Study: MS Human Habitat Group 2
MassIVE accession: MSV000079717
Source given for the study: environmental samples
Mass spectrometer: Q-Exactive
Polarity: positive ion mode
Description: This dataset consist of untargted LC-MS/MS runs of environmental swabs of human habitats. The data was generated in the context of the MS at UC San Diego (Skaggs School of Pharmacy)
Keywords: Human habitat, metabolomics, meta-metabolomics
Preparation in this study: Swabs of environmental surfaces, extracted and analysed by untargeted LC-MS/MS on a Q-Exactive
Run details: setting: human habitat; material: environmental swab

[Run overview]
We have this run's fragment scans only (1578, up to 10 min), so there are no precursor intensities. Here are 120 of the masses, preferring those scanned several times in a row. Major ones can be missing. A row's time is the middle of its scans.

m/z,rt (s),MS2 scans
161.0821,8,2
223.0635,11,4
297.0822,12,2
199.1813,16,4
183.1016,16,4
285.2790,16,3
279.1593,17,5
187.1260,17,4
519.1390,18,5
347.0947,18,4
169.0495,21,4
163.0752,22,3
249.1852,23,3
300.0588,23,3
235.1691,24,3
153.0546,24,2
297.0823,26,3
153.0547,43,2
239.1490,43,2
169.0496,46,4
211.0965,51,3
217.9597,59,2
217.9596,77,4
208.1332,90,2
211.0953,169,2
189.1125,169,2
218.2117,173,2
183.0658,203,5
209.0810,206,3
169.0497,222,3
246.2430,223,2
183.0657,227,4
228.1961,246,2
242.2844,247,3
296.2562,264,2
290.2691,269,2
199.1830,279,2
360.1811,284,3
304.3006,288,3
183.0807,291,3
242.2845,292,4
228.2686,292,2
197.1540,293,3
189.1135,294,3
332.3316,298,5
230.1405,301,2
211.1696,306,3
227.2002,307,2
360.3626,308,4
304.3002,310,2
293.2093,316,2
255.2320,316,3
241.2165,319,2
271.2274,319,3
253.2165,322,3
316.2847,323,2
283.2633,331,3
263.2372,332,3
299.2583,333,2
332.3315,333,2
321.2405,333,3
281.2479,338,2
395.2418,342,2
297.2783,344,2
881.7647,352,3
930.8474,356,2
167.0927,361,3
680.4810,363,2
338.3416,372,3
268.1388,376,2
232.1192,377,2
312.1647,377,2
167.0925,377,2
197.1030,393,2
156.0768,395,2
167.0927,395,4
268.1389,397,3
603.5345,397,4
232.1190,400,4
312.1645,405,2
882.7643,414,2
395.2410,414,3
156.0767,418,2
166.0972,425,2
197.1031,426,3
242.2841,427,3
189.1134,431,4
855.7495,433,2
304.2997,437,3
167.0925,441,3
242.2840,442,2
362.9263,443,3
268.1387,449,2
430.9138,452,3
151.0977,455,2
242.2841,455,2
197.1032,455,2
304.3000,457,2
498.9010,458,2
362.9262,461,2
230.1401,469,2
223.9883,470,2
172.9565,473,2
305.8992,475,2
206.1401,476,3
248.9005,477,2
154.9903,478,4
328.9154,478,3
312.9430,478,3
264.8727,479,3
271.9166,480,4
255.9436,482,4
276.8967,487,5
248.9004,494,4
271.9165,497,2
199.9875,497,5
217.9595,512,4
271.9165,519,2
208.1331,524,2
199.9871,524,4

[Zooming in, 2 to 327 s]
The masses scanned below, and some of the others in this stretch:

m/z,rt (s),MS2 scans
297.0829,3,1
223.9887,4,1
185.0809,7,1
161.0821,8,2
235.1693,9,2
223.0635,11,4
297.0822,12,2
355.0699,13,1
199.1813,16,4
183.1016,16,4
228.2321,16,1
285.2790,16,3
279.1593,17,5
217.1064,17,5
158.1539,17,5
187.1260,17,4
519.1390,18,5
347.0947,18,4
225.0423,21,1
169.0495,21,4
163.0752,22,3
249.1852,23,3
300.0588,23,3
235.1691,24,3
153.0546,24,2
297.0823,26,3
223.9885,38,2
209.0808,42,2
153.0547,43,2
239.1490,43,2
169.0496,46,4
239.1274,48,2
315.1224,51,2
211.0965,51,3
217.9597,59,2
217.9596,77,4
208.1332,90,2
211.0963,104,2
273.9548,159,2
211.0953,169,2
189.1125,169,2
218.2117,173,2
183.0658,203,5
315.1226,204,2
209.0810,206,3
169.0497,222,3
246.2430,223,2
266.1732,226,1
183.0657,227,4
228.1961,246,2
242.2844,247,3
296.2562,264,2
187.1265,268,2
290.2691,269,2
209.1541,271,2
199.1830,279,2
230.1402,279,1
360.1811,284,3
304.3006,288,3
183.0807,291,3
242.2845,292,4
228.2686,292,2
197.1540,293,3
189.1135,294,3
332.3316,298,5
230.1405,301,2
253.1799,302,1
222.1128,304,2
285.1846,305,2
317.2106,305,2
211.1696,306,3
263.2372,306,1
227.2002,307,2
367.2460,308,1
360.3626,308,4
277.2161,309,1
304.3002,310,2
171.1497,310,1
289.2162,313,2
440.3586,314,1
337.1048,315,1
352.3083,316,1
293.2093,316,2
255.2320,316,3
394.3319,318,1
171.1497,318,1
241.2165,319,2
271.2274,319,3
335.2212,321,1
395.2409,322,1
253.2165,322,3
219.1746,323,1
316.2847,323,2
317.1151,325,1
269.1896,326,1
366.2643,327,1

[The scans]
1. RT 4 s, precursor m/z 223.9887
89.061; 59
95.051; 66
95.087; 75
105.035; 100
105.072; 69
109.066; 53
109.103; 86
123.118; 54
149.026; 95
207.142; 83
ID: Likely inorganic or metal-containing ion. This scan alone may not settle the call. Estimated probability 0.78.

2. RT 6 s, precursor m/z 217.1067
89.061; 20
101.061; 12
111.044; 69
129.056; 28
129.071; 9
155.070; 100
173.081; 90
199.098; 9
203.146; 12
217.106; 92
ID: Tentatively Lactone G (AA-DEG), O=C1CCCCC(=O)OCCOCCO1 or a related isomer (C10H16O5, [M+H]+). Estimated probability 0.61.
Chance of each structure for C10H16O5 [M+H]+: Lactone G (AA-DEG), O=C1CCCCC(=O)OCCOCCO1 (0.45); none of these (0.55)
Peak formulas, by exact mass: 89.061: C4H9O2+; 111.044: C6H7O2+; 155.070: C8H11O3+; 173.081: C8H13O4+; 217.106: C10H17O5+ precursor

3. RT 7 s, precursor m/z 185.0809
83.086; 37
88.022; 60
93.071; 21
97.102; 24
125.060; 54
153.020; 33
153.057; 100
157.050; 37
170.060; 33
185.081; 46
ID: C9H13O4+; most likely C9H12O4 as [M+H]+. No structure assigned.

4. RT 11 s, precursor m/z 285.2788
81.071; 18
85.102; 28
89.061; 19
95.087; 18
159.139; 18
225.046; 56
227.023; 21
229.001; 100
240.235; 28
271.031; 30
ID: Ion formula probably C18H37O2+. Much of the strong signal is not assigned to this ion.

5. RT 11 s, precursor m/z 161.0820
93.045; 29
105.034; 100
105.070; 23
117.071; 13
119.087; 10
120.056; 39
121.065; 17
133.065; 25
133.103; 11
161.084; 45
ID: Ion formula probably C8H9N4+.

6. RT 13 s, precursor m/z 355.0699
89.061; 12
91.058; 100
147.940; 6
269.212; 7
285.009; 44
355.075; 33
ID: Likely siloxane background ion. This scan alone may not settle the call. Estimated probability 0.93.

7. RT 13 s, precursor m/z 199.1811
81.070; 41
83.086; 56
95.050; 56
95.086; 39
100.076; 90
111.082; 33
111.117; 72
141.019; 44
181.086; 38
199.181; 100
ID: Ion formula probably C11H23N2O+. This ion alone may not settle the call.

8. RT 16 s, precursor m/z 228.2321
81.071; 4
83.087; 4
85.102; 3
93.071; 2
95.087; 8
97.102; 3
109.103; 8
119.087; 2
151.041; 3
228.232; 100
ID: Ion formula probably C14H30NO+.

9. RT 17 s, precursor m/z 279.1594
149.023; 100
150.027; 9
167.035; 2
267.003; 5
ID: C16H23O4+; most likely C16H22O4 as [M+H]+. No structure assigned. Estimated probability 0.97.
Peak formulas, by exact mass: 149.023: C8H5O3+

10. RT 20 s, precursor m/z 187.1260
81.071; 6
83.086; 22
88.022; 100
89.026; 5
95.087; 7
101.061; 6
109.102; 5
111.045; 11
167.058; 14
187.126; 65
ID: [M+H]+ of C9H18N2S, probably 3-cyclohexyl-1,1-dimethylthiourea, CN(C)C(=S)NC1CCCCC1. This scan alone may not settle the call. Estimated probability 0.71.
Chance of each structure for C9H18N2S [M+H]+: 3-cyclohexyl-1,1-dimethylthiourea, CN(C)C(=S)NC1CCCCC1 (0.71); none of these (0.29)
Peak formulas, by exact mass: 81.071: C6H9+; 83.086: C6H11+; 88.022: C3H6NS+; 95.087: C7H11+; 109.102: C8H13+; 187.126: C9H19N2S+ precursor

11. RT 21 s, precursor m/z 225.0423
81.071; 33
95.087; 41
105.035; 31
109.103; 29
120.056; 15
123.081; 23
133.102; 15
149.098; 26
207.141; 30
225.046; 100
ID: No annotation.

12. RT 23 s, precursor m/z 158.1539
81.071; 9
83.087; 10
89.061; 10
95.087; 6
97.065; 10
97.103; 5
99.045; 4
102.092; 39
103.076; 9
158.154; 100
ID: C9H20NO+; most likely C9H19NO as [M+H]+. No structure assigned.

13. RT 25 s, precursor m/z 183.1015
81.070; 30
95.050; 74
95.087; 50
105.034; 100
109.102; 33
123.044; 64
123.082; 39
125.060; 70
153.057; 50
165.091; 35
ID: C10H15O3+; most likely C10H14O3 as [M+H]+. No structure assigned. Estimated probability 0.84.
Peak formulas, by exact mass: 81.070: C6H9+; 95.050: C6H7O+; 105.034: C7H5O+; 109.102: C8H13+; 123.044: C7H7O2+; 125.060: C7H9O2+; 165.091: C10H13O2+

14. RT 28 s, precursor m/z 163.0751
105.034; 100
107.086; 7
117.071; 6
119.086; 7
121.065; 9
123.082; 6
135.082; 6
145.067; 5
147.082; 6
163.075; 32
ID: C10H11O2+; most likely C10H10O2 as [M+H]+. No structure assigned. This scan alone may not settle the call. Estimated probability 0.93.
Chance of each structure for C10H10O2 [M+H]+: Benzoylacetone, CC(=O)CC(=O)c1ccccc1 (0.29); Allyl benzoate, C=CCOC(=O)c1ccccc1 (0.22); 3-(4-methylpent-3-en-1-ynyl)-2H-furan-5-one, CC(C)=CC#CC1=CC(=O)OC1 (0.05); none of these (0.44)
Peak formulas, by exact mass: 105.034: C7H5O+; 107.086: C8H11+; 119.086: C9H11+; 121.065: C8H9O+; 163.075: C10H11O2+ precursor

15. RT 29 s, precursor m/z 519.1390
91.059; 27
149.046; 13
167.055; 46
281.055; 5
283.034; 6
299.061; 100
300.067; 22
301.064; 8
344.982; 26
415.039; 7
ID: Likely siloxane background ion. Estimated probability 0.95.

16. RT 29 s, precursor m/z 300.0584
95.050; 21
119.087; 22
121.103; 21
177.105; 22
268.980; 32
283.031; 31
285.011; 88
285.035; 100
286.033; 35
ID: Likely siloxane background ion. Estimated probability 0.95.

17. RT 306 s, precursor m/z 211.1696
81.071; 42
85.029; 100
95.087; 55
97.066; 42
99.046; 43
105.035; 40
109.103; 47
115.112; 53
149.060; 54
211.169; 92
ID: Composition C13H23O2+; not identified further. This scan alone may not settle the call.

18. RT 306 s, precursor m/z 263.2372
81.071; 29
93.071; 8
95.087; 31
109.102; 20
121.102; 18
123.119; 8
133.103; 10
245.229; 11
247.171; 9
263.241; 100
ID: Small ions: 121.102 C9H13+, 109.102 C8H13+, 93.071 C7H9+.

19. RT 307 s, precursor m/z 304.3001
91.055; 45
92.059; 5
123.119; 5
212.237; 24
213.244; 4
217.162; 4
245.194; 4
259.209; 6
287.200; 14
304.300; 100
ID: [M]+ of C21H38N; probably Benzododecinium, CCCCCCCCCCCC[N+](C)(C)Cc1ccccc1 or a near isomer. Estimated probability 0.77. Class: Benzene and substituted derivatives.
Chance of each structure for C21H38N [M]+: Benzododecinium, CCCCCCCCCCCC[N+](C)(C)Cc1ccccc1 (0.48); none of these (0.52)
Peak formulas, by exact mass: 91.055: C7H7+; 212.237: C14H30N+; 304.300: C21H38N+ precursor

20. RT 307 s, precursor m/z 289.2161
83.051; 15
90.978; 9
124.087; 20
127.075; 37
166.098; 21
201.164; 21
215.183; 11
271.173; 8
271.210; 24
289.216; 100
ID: Composition C19H29O2+; not identified further.

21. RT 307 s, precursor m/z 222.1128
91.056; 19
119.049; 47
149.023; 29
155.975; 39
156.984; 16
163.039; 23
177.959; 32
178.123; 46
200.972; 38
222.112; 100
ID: Ion formula probably C12H16NO3+.

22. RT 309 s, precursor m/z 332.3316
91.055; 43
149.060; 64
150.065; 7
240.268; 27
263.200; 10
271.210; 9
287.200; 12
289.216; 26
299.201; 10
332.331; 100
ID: Composition C23H42N+; not identified further. This scan alone may not settle the call.

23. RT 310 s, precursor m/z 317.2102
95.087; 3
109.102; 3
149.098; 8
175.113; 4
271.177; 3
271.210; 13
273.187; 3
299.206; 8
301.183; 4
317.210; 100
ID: Ion formula probably C20H29O3+. This scan alone may not settle the call.

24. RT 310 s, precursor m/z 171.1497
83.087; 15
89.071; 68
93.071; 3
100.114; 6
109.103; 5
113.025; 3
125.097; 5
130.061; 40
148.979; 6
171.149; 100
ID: C9H19N2O+; most likely C9H18N2O as [M+H]+. No structure assigned. Estimated probability 0.90.
Chance of each structure for C9H18N2O [M+H]+: 1-Cyclohexyl-3-ethylurea, CCNC(=O)NC1CCCCC1 (0.12); none of these (0.88)
Peak formulas, by exact mass: 89.071: C3H9N2O+; 93.071: C7H9+; 125.097: C8H13O+; 171.149: C9H19N2O+ precursor

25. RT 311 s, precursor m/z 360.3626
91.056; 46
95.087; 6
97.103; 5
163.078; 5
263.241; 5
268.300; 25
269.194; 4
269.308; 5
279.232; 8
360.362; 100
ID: Composition C25H46N+; not identified further. This scan alone may not settle the call.

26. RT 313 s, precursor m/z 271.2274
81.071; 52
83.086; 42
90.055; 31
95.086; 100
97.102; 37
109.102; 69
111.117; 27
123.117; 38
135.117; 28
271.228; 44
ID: C16H31O3+; most likely C16H30O3 as [M+H]+. No structure assigned. Estimated probability 0.89.
Peak formulas, by exact mass: 81.071: C6H9+; 83.086: C6H11+; 95.086: C7H11+; 97.102: C7H13+; 109.102: C8H13+; 111.117: C8H15+; 123.117: C9H15+; 135.117: C10H15+; 271.228: C16H31O3+ precursor

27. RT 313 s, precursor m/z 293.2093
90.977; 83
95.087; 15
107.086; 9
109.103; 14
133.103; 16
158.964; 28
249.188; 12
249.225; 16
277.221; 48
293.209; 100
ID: Comes out with scan 26, and together they fit one molecule, C16H30O3, as [M+H]+ there and [M+Na]+ here. That would make the ion C16H30NaO3+.

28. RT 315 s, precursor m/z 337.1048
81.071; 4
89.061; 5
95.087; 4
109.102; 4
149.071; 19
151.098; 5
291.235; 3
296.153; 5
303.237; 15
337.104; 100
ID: Ion formula probably C18H18NaO5+. This scan alone may not settle the call.

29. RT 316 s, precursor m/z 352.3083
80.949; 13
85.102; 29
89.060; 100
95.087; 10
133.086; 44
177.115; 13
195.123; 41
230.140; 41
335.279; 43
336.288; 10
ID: Small ions: 89.060 C4H9O2+, 85.102 C6H13+. Commonly read as 89.060 (polyethylene glycol unit), though other structures fit.

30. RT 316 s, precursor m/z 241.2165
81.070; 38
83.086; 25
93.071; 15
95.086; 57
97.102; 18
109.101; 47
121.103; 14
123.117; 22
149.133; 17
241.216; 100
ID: C15H29O2+; most likely C15H28O2 as [M+H]+. No structure assigned. Estimated probability 0.88.
Peak formulas, by exact mass: 81.070: C6H9+; 83.086: C6H11+; 93.071: C7H9+; 95.086: C7H11+; 97.102: C7H13+; 109.101: C8H13+; 123.117: C9H15+; 241.216: C15H29O2+ precursor

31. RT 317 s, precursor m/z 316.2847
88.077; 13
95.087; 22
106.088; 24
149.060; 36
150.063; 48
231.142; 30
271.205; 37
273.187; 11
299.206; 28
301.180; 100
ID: Composition C18H38NO3+; not identified further. This scan alone may not settle the call. Much of the strong signal is not assigned to this ion.

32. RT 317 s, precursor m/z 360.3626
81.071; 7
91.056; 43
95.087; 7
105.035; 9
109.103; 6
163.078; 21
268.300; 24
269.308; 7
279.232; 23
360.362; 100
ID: Composition C25H46N+; not identified further.

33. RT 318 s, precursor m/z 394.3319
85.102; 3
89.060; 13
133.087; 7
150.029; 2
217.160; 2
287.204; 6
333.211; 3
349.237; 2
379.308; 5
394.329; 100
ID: Small ions: 89.060 C4H9O2+, 85.102 C6H13+. Commonly read as 89.060 (polyethylene glycol unit), though other structures fit.

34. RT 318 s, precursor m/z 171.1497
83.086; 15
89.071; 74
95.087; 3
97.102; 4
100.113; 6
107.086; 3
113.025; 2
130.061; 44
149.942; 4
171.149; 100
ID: C9H19N2O+; most likely C9H18N2O as [M+H]+. No structure assigned. Estimated probability 0.89.
Chance of each structure for C9H18N2O [M+H]+: 1-Cyclohexyl-3-ethylurea, CCNC(=O)NC1CCCCC1 (0.12); none of these (0.88)
Peak formulas, by exact mass: 83.086: C6H11+; 89.071: C3H9N2O+; 97.102: C7H13+; 107.086: C8H11+; 171.149: C9H19N2O+ precursor

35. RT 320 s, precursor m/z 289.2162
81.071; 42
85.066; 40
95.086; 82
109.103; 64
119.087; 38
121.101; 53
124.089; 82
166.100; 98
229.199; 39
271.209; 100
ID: Small ions: 121.101 C9H13+, 95.086 C7H11+.

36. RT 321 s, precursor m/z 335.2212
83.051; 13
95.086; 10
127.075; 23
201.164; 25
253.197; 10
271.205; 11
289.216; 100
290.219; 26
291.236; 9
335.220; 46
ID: Ion formula probably C20H31O4+. This ion alone may not settle the call. Estimated probability 0.66.
Peak formulas, by exact mass: 95.086: C7H11+; 127.075: C7H11O2+; 201.164: C15H21+; 253.197: C19H25+; 289.216: C19H29O2+; 335.220: C20H31O4+ precursor

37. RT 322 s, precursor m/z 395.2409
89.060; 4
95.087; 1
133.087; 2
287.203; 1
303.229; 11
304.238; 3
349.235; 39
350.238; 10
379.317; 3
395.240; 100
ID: Ion formula probably C20H36NaO6+. Estimated probability 0.67.
Peak formulas, by exact mass: 89.060: C4H9O2+; 133.087: C6H13O3+; 349.235: C19H34NaO4+; 395.240: C20H36NaO6+ precursor

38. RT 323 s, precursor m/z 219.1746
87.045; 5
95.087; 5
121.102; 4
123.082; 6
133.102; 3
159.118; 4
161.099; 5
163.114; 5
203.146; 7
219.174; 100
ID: Composition C15H23O+; not identified further.

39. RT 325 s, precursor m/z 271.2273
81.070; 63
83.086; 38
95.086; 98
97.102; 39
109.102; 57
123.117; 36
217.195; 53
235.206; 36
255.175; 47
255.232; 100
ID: C16H31O3+; most likely C16H30O3 as [M+H]+. No structure assigned. Estimated probability 0.92.
Peak formulas, by exact mass: 81.070: C6H9+; 83.086: C6H11+; 95.086: C7H11+; 97.102: C7H13+; 109.102: C8H13+; 123.117: C9H15+; 217.195: C16H25+; 235.206: C16H27O+

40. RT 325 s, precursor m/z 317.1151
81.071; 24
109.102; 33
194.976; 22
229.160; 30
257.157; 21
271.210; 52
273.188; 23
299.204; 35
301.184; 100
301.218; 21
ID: Small ions: 109.102 C8H13+.

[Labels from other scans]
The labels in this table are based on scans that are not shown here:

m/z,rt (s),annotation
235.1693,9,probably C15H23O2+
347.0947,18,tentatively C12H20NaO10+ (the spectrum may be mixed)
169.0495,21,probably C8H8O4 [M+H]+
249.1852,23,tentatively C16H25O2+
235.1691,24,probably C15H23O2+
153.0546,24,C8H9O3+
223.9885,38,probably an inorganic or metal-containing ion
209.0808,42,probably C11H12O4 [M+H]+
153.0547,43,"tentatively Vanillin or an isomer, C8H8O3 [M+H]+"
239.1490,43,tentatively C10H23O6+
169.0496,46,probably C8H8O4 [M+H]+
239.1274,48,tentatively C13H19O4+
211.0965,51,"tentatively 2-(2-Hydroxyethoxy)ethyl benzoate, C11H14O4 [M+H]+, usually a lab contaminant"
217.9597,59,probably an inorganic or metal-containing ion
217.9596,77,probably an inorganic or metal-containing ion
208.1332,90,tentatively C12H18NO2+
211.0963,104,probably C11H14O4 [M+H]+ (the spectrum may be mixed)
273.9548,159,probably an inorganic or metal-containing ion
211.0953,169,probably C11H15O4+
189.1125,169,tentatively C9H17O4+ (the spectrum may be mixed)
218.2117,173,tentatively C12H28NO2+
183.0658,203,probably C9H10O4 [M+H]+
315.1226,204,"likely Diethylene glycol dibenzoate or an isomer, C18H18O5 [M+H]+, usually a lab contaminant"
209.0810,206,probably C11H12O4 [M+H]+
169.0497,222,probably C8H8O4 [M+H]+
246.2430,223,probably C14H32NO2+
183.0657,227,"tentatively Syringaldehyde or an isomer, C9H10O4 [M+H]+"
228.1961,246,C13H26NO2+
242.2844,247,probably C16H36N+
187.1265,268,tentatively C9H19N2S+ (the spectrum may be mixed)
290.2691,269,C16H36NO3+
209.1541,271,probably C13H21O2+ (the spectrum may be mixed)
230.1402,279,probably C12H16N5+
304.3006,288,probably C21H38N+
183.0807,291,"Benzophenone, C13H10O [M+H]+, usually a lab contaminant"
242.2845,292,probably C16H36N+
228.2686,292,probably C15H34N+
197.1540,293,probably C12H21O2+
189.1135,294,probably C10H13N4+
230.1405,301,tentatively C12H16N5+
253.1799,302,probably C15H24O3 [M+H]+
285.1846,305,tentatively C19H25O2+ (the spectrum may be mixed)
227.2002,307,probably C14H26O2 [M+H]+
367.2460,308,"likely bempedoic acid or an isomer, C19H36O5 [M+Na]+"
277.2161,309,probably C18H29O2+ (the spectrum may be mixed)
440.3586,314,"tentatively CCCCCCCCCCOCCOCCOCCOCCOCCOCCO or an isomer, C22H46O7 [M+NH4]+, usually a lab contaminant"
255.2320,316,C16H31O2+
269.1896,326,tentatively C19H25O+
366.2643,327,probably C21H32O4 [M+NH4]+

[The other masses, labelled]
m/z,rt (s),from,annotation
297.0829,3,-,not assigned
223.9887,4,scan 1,probably an inorganic or metal-containing ion
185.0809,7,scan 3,probably C9H12O4 [M+H]+
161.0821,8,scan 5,tentatively C8H9N4+
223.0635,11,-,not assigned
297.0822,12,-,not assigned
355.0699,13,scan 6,probably a siloxane background ion
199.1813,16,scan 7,tentatively C11H23N2O+
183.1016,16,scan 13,probably C10H14O3 [M+H]+
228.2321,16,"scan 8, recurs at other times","tentatively C14H30NO+ (perhaps background, or a peak's tail)"
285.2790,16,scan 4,tentatively C18H37O2+ (the spectrum may be mixed)
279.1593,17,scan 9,probably C16H22O4 [M+H]+
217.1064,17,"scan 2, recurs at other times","tentatively Lactone G (AA-DEG) or an isomer, C10H16O5 [M+H]+, usually a lab contaminant (perhaps background, or a peak's tail)"
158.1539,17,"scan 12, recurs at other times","probably C9H19NO [M+H]+ (perhaps background, or a peak's tail)"
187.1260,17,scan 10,"likely 3-cyclohexyl-1,1-dimethylthiourea, C9H18N2S [M+H]+"
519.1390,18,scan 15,probably a siloxane background ion
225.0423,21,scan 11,not assigned
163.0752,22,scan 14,probably C10H10O2 [M+H]+
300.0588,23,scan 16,probably a siloxane background ion
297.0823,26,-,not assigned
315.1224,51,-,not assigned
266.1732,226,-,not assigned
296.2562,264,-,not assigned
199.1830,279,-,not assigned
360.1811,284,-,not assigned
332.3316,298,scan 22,probably C23H42N+
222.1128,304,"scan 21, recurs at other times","tentatively C12H16NO3+ (perhaps background, or a peak's tail)"
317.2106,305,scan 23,tentatively C20H29O3+
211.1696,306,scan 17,probably C13H23O2+
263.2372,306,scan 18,not assigned
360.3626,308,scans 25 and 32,probably C25H46N+
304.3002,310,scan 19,"likely Benzododecinium or an isomer, C21H38N [M]+, usually a lab contaminant"
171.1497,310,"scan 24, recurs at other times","probably C9H18N2O [M+H]+ (perhaps background, or a peak's tail)"
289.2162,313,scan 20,probably C19H29O2+
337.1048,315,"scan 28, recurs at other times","tentatively C18H18NaO5+ (perhaps background, or a peak's tail)"
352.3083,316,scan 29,not assigned
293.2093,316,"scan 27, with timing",probably [M+Na]+ of the molecule that gives 271.2274 (C16H30O3)
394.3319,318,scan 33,not assigned
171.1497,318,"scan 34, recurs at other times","probably C9H18N2O [M+H]+ (perhaps background, or a peak's tail)"
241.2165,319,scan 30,probably C15H28O2 [M+H]+
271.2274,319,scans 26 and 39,probably C16H30O3 [M+H]+
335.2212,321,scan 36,tentatively C20H31O4+
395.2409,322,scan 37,tentatively C20H36NaO6+
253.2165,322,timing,probably [M+H-H2O]+ of the molecule that gives 271.2274 (C16H30O3)
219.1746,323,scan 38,probably C15H23O+
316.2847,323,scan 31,probably C18H38NO3+ (the spectrum may be mixed)
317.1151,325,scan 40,not assigned

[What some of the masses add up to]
- At 319 s, 3 masses probably come from one molecule, C16H30O3: 271.2274 [M+H]+, 293.2093 [M+Na]+ and 253.2165 [M+H-H2O]+.